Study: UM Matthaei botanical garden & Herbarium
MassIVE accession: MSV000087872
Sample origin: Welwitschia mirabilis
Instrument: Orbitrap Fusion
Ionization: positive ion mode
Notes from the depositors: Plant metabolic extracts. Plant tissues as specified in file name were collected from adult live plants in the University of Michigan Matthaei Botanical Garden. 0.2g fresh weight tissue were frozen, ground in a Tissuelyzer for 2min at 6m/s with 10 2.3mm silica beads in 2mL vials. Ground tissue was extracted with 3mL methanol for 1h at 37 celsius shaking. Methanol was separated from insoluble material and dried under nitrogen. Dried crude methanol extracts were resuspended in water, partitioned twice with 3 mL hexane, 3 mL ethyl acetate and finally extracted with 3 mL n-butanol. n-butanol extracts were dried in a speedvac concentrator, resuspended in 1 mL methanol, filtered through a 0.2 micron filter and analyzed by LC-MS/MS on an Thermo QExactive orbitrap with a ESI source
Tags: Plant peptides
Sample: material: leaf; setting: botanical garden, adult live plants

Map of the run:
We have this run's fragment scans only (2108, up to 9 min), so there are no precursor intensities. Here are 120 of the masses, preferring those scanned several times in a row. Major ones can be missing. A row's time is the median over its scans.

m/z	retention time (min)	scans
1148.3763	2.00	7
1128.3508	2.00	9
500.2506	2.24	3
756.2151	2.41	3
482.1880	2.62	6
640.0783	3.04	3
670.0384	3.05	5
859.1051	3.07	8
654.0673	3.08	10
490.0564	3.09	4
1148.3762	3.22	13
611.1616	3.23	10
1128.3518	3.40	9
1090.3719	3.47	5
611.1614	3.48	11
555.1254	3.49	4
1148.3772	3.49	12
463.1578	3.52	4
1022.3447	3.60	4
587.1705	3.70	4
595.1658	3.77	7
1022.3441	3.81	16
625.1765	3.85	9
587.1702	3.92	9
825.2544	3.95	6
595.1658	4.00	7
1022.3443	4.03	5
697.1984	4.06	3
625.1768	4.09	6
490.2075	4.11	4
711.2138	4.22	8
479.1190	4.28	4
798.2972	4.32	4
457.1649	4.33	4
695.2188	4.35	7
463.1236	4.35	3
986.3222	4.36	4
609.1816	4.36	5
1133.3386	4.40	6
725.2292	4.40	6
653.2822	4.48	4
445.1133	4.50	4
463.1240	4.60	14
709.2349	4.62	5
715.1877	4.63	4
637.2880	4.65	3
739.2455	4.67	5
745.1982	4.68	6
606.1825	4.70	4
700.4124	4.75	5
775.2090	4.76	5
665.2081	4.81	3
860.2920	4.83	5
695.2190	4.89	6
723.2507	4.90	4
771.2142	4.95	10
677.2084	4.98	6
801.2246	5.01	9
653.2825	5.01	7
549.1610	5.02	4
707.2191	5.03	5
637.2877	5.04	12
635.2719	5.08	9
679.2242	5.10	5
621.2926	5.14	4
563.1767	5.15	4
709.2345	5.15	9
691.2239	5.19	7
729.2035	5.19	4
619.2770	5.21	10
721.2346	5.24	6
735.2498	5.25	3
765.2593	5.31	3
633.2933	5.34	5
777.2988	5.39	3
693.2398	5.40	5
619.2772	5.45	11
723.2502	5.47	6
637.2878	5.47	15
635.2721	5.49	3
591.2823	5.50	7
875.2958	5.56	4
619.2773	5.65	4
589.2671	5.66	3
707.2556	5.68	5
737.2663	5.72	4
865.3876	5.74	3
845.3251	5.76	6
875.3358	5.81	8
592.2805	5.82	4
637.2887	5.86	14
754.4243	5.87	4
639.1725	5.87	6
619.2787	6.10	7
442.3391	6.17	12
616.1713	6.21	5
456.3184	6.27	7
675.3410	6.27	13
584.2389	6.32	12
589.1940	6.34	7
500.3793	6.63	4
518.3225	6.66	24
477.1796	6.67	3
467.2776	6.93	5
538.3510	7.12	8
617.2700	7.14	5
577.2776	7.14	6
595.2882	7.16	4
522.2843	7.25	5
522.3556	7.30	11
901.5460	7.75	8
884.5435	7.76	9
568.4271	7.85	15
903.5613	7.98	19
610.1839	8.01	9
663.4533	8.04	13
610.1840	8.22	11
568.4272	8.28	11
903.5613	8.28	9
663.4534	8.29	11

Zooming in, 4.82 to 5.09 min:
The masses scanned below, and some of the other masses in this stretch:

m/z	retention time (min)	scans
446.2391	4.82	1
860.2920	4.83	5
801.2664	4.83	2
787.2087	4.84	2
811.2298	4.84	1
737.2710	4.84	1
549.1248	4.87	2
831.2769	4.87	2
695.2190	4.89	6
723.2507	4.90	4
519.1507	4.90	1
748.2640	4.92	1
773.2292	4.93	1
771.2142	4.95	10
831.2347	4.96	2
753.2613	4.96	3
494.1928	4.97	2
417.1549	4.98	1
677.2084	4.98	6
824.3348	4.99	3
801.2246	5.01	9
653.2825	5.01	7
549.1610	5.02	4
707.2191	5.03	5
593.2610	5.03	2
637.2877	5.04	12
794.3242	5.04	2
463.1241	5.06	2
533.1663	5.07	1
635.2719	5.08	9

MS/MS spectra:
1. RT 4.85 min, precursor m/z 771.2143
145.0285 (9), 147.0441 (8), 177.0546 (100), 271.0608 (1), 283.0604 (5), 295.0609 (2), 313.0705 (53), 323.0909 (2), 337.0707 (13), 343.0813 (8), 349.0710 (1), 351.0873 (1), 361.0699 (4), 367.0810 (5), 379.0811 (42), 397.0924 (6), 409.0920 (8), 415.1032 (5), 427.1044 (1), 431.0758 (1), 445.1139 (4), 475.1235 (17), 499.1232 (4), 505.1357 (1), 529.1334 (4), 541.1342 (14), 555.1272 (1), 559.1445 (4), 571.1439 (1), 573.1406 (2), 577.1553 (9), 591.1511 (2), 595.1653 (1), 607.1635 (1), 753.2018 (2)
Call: Ion formula C37H39O18+; adduct and structure open. (p = 1.00). Likely class: Flavonoids.
Peak formulas, by exact mass: 145.0285 C9H5O2+; 147.0441 C9H7O2+; 177.0546 C10H9O3+; 283.0604 C16H11O5+; 313.0705 C17H13O6+; 337.0707 C19H13O6+; 343.0813 C18H15O7+; 367.0810 C20H15O7+; 379.0811 C21H15O7+; 397.0924 C21H17O8+; 409.0920 C22H17O8+; 415.1032 C21H19O9+; 475.1235 C23H23O11+; 499.1232 C25H23O11+; 541.1342 C27H25O12+; 577.1553 C27H29O14+

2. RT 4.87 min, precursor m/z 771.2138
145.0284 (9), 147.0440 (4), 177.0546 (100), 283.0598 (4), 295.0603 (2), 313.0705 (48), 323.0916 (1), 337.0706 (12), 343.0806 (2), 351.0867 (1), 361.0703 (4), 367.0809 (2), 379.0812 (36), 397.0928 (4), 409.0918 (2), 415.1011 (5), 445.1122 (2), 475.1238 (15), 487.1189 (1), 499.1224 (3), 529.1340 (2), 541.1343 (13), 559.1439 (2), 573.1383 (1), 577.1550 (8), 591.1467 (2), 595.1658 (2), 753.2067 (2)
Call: Ion formula C37H39O18+; adduct and structure open. (p = 1.00). Likely class: Flavonoids.
Peak formulas, by exact mass: 145.0284 C9H5O2+; 147.0440 C9H7O2+; 177.0546 C10H9O3+; 283.0598 C16H11O5+; 313.0705 C17H13O6+; 337.0706 C19H13O6+; 361.0703 C21H13O6+; 379.0812 C21H15O7+; 415.1011 C21H19O9+; 475.1238 C23H23O11+; 541.1343 C27H25O12+; 577.1550 C27H29O14+

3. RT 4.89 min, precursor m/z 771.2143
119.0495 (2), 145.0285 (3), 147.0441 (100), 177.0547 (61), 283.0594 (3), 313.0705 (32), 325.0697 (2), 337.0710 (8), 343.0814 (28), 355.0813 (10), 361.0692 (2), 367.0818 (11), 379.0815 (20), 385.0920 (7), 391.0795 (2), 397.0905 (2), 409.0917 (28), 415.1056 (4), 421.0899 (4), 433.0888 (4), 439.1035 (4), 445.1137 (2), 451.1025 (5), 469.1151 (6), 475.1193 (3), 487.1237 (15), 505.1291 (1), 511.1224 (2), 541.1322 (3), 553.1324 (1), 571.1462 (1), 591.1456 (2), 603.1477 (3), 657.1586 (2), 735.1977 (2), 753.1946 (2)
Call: Ion formula C37H39O18+; adduct and structure open. (p = 0.99). Likely class: Flavonoids.
Peak formulas, by exact mass: 147.0441 C9H7O2+; 177.0547 C10H9O3+; 313.0705 C17H13O6+; 337.0710 C19H13O6+; 343.0814 C18H15O7+; 355.0813 C19H15O7+; 367.0818 C20H15O7+; 379.0815 C21H15O7+; 385.0920 C20H17O8+; 409.0917 C22H17O8+; 451.1025 C24H19O9+; 469.1151 C24H21O10+; 487.1237 C24H23O11+

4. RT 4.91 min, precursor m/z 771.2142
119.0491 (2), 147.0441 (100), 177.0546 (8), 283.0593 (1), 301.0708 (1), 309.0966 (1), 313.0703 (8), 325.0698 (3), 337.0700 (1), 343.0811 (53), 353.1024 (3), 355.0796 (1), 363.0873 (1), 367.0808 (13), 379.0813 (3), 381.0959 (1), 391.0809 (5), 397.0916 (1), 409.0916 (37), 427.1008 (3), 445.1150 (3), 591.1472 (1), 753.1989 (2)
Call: Ion formula C37H39O18+; adduct and structure open. (p = 1.00). Likely class: Flavonoids.
Peak formulas, by exact mass: 147.0441 C9H7O2+; 177.0546 C10H9O3+; 313.0703 C17H13O6+; 343.0811 C18H15O7+; 367.0808 C20H15O7+; 391.0809 C22H15O7+; 409.0916 C22H17O8+

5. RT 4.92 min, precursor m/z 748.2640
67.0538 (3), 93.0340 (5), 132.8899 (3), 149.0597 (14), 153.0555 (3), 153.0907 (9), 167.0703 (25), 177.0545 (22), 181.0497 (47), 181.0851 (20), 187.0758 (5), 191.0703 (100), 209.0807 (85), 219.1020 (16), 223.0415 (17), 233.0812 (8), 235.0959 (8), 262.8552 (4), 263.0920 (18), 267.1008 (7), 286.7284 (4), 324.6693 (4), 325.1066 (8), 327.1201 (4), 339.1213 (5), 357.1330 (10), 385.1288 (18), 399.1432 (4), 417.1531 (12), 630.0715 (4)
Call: Ranked ion formulas (unconfirmed): C32H46NO19+, score 0.16.

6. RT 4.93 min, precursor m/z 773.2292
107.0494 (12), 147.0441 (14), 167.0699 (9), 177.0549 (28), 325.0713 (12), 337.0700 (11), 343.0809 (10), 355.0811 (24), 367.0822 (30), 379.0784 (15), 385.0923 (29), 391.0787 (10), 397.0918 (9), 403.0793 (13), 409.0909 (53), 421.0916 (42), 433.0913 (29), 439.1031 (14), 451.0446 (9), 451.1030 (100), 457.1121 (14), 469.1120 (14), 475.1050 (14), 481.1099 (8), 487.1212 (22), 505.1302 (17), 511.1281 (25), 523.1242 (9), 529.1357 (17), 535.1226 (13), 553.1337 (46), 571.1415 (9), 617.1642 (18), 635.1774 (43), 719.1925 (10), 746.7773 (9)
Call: Ion formula probably C37H41O18+. (p = 0.84).
Peak formulas, by exact mass: 107.0494 C7H7O+; 147.0441 C9H7O2+; 167.0699 C9H11O3+; 177.0549 C10H9O3+; 325.0713 C18H13O6+; 337.0700 C19H13O6+; 343.0809 C18H15O7+; 355.0811 C19H15O7+; 367.0822 C20H15O7+; 385.0923 C20H17O8+; 397.0918 C21H17O8+; 409.0909 C22H17O8+; 421.0916 C23H17O8+; 433.0913 C24H17O8+; 439.1031 C23H19O9+; 451.1030 C24H19O9+; 457.1121 C23H21O10+; 469.1120 C24H21O10+; 475.1050 C26H19O9+; 511.1281 C19H27O16+; 523.1242 C27H23O11+; 529.1357 C26H25O12+; 535.1226 C28H23O11+; 553.1337 C28H25O12+; 635.1774 C33H31O13+

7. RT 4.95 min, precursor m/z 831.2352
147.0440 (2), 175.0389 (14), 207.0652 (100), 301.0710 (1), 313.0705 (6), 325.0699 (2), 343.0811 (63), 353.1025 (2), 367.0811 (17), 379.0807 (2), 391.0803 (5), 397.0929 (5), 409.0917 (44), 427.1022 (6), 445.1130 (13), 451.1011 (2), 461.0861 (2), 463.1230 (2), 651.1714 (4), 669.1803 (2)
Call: Ion C39H43O20+, likely [M+H]+ of C39H42O20; structure open. (p = 0.98). Likely class: Flavonoids.
Chance of each structure for C39H42O20 [M+H]+: 7-O-(6-sinapoylglucosyl)isoscoparin, COc1cc(-c2cc(=O)c3c(O)c(C4OC(CO)C(O)C(O)C4O)c(OC4OC(COC(=O)C=Cc5cc(OC)c(O)c(OC)c5)C(O)C(O)C4O)cc3o2)ccc1O, p=0.22; COc1cc(-c2cc(=O)c3c(O)c(C4OC(CO)C(O)C(O)C4OC4OC(COC(=O)C=Cc5cc(OC)c(O)c(OC)c5)C(O)C(O)C4O)c(O)cc3o2)ccc1O (in silico), p=0.12; none of these, p=0.66
Peak formulas, by exact mass: 175.0389 C10H7O3+; 207.0652 C11H11O4+; 313.0705 C17H13O6+; 343.0811 C18H15O7+; 367.0811 C20H15O7+; 391.0803 C22H15O7+; 397.0929 C21H17O8+; 409.0917 C22H17O8+; 427.1022 C22H19O9+; 445.1130 C22H21O10+; 651.1714 C33H31O14+

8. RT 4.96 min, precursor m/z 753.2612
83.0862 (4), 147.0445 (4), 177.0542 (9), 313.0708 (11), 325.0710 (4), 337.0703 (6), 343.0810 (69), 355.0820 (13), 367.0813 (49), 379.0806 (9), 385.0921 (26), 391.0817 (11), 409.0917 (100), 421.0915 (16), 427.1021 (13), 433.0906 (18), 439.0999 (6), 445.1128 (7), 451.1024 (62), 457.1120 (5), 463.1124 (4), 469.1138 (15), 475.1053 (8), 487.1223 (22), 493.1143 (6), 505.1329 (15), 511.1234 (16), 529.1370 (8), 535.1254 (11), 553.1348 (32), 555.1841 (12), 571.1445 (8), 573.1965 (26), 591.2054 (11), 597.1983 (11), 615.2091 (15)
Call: Ion C35H45O18+, likely [M+H]+ of C35H44O18; structure open. This scan alone may not settle the call. (p = 0.80).
Peak formulas, by exact mass: 83.0862 C6H11+; 147.0445 C9H7O2+; 177.0542 C10H9O3+; 313.0708 C17H13O6+; 325.0710 C18H13O6+; 337.0703 C19H13O6+; 343.0810 C18H15O7+; 355.0820 C19H15O7+; 367.0813 C20H15O7+; 379.0806 C21H15O7+; 385.0921 C20H17O8+; 391.0817 C22H15O7+; 409.0917 C22H17O8+; 427.1021 C22H19O9+; 445.1128 C22H21O10+; 457.1120 C23H21O10+; 469.1138 C24H21O10+; 487.1223 C24H23O11+; 505.1329 C24H25O12+; 529.1370 C26H25O12+; 555.1841 C29H31O11+; 573.1965 C29H33O12+; 591.2054 C29H35O13+; 615.2091 C31H35O13+

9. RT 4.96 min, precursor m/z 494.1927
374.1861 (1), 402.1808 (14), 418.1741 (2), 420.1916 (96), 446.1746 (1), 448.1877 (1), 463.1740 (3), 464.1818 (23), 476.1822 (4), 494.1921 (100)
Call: Ion formula probably C26H28N3O7+. (p = 0.79).
Peak formulas, by exact mass: 402.1808 C24H24N3O3+; 420.1916 C24H26N3O4+; 464.1818 C25H26N3O6+; 476.1822 C26H26N3O6+; 494.1921 C26H28N3O7+ precursor

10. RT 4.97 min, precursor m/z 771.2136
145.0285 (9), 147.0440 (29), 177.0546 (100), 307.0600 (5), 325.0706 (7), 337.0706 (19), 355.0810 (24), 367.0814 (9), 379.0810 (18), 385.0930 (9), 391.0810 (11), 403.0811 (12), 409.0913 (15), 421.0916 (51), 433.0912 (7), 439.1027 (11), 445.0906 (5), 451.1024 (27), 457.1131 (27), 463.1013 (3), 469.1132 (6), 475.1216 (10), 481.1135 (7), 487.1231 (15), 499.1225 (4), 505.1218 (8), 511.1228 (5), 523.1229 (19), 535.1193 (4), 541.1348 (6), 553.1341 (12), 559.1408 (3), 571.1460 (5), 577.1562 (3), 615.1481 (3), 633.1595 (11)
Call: Ion formula C37H39O18+; adduct and structure open. (p = 1.00).
Peak formulas, by exact mass: 145.0285 C9H5O2+; 147.0440 C9H7O2+; 177.0546 C10H9O3+; 307.0600 C18H11O5+; 325.0706 C18H13O6+; 337.0706 C19H13O6+; 355.0810 C19H15O7+; 367.0814 C20H15O7+; 379.0810 C21H15O7+; 385.0930 C20H17O8+; 391.0810 C22H15O7+; 403.0811 C23H15O7+; 409.0913 C22H17O8+; 421.0916 C23H17O8+; 433.0912 C24H17O8+; 439.1027 C23H19O9+; 445.0906 C25H17O8+; 451.1024 C24H19O9+; 457.1131 C23H21O10+; 469.1132 C24H21O10+; 475.1216 C23H23O11+; 481.1135 C25H21O10+; 487.1231 C24H23O11+; 499.1225 C25H23O11+; 505.1218 C20H25O15+; 511.1228 C26H23O11+; 523.1229 C27H23O11+; 541.1348 C27H25O12+; 553.1341 C28H25O12+; 571.1460 C28H27O13+; 633.1595 C33H29O13+

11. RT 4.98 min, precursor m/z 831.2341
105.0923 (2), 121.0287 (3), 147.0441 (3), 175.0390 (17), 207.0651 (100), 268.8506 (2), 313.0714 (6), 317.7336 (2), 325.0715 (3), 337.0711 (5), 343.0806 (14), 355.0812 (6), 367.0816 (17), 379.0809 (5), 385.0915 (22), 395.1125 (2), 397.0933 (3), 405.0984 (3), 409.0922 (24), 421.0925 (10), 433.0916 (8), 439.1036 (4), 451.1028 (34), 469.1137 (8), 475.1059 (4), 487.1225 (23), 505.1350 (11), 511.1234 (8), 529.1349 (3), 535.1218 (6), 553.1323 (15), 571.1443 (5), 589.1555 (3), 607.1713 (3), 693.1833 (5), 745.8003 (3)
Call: Ion C39H43O20+, likely [M+H]+ of C39H42O20; structure open. (p = 0.97). Likely class: Flavonoids.
Chance of each structure for C39H42O20 [M+H]+: COc1cc(-c2cc(=O)c3c(O)c(C4OC(CO)C(O)C(O)C4O)c(O)c(C4OC(CO)C(O)C(O)C4OC(=O)C=Cc4cc(OC)c(O)c(OC)c4)c3o2)ccc1O, p=0.10; none of these, p=0.90
Peak formulas, by exact mass: 175.0390 C10H7O3+; 207.0651 C11H11O4+; 313.0714 C17H13O6+; 337.0711 C19H13O6+; 343.0806 C18H15O7+; 355.0812 C19H15O7+; 367.0816 C20H15O7+; 379.0809 C21H15O7+; 385.0915 C20H17O8+; 409.0922 C22H17O8+; 421.0925 C23H17O8+; 433.0916 C24H17O8+; 439.1036 C23H19O9+; 451.1028 C24H19O9+; 469.1137 C24H21O10+; 487.1225 C24H23O11+; 505.1350 C24H25O12+; 511.1234 C26H23O11+; 535.1218 C28H23O11+; 553.1323 C28H25O12+; 571.1443 C28H27O13+; 693.1833 C35H33O15+

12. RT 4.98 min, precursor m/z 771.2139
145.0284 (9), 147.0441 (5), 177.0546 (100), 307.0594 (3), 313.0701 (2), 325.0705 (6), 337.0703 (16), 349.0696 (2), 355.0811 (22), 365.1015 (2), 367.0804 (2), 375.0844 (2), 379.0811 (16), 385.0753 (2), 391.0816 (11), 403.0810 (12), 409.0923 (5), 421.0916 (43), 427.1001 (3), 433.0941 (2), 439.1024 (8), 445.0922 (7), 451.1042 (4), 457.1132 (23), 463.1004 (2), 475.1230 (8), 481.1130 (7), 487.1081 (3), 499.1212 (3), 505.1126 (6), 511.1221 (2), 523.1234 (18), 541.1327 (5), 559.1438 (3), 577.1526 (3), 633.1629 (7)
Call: Ion formula C37H39O18+; adduct and structure open. (p = 1.00).
Peak formulas, by exact mass: 145.0284 C9H5O2+; 147.0441 C9H7O2+; 177.0546 C10H9O3+; 325.0705 C18H13O6+; 337.0703 C19H13O6+; 355.0811 C19H15O7+; 379.0811 C21H15O7+; 391.0816 C22H15O7+; 403.0810 C23H15O7+; 409.0923 C22H17O8+; 421.0916 C23H17O8+; 439.1024 C23H19O9+; 445.0922 C25H17O8+; 457.1132 C23H21O10+; 475.1230 C23H23O11+; 481.1130 C25H21O10+; 505.1126 C27H21O10+; 523.1234 C27H23O11+; 541.1327 C27H25O12+; 633.1629 C33H29O13+

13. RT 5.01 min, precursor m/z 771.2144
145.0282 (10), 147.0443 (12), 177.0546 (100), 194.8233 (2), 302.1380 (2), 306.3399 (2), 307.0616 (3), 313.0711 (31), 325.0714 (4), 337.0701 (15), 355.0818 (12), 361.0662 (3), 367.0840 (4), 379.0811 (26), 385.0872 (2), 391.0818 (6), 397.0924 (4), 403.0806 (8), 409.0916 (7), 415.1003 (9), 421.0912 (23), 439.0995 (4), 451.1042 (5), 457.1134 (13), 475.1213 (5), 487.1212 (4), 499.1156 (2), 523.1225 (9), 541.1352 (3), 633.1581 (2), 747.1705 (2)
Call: Ion formula C37H39O18+; adduct and structure open. (p = 1.00).
Peak formulas, by exact mass: 145.0282 C9H5O2+; 147.0443 C9H7O2+; 177.0546 C10H9O3+; 313.0711 C17H13O6+; 337.0701 C19H13O6+; 355.0818 C19H15O7+; 379.0811 C21H15O7+; 391.0818 C22H15O7+; 403.0806 C23H15O7+; 409.0916 C22H17O8+; 421.0912 C23H17O8+; 451.1042 C24H19O9+; 457.1134 C23H21O10+; 523.1225 C27H23O11+

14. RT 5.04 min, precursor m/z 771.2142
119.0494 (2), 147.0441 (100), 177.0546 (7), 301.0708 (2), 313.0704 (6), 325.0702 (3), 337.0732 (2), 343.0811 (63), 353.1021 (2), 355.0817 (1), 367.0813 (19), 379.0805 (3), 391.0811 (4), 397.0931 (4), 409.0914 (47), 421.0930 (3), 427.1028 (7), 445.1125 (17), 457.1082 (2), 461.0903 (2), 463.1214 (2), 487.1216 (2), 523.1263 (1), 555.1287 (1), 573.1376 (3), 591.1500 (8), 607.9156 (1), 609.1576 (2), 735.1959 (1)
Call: Ion formula C37H39O18+; adduct and structure open. (p = 1.00). Likely class: Flavonoids.
Peak formulas, by exact mass: 147.0441 C9H7O2+; 177.0546 C10H9O3+; 313.0704 C17H13O6+; 343.0811 C18H15O7+; 367.0813 C20H15O7+; 391.0811 C22H15O7+; 409.0914 C22H17O8+; 427.1028 C22H19O9+; 445.1125 C22H21O10+; 591.1500 C31H27O12+

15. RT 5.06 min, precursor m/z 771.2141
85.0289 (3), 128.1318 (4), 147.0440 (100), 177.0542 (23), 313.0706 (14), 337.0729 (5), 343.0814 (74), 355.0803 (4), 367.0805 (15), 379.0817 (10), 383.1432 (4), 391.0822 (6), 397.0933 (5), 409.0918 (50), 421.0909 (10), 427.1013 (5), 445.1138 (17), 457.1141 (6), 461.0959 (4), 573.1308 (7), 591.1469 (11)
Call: Ion formula C37H39O18+; adduct and structure open. (p = 1.00). Likely class: Flavonoids.
Peak formulas, by exact mass: 147.0440 C9H7O2+; 177.0542 C10H9O3+; 313.0706 C17H13O6+; 343.0814 C18H15O7+; 355.0803 C19H15O7+; 367.0805 C20H15O7+; 379.0817 C21H15O7+; 391.0822 C22H15O7+; 397.0933 C21H17O8+; 409.0918 C22H17O8+; 421.0909 C23H17O8+; 427.1013 C22H19O9+; 445.1138 C22H21O10+; 457.1141 C23H21O10+

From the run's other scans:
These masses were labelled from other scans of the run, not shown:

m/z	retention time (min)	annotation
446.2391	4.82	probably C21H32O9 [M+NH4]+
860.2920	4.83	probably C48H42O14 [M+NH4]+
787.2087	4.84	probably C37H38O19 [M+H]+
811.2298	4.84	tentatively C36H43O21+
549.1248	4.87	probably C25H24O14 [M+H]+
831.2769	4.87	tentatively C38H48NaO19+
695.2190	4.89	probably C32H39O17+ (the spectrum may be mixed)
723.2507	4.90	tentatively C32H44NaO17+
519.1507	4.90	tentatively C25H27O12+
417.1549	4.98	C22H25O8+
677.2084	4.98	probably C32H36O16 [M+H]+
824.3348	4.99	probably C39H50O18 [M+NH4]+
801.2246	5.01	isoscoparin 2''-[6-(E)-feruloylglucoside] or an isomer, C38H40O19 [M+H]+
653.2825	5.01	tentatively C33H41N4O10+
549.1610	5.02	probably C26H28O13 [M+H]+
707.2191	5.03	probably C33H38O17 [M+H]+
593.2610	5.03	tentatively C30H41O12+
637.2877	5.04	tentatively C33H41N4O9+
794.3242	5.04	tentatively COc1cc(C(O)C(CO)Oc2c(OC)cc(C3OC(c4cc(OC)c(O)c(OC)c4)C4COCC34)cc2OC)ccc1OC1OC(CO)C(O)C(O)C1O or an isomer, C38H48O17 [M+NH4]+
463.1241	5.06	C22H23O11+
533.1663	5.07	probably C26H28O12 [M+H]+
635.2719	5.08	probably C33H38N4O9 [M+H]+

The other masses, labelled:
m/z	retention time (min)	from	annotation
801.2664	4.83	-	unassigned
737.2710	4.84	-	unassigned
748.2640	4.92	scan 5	unassigned
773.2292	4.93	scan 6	tentatively C37H41O18+
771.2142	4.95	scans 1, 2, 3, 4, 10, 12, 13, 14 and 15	C37H39O18+
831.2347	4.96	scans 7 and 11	probably C39H42O20 [M+H]+
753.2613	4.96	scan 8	probably C35H44O18 [M+H]+
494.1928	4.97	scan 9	tentatively C26H28N3O7+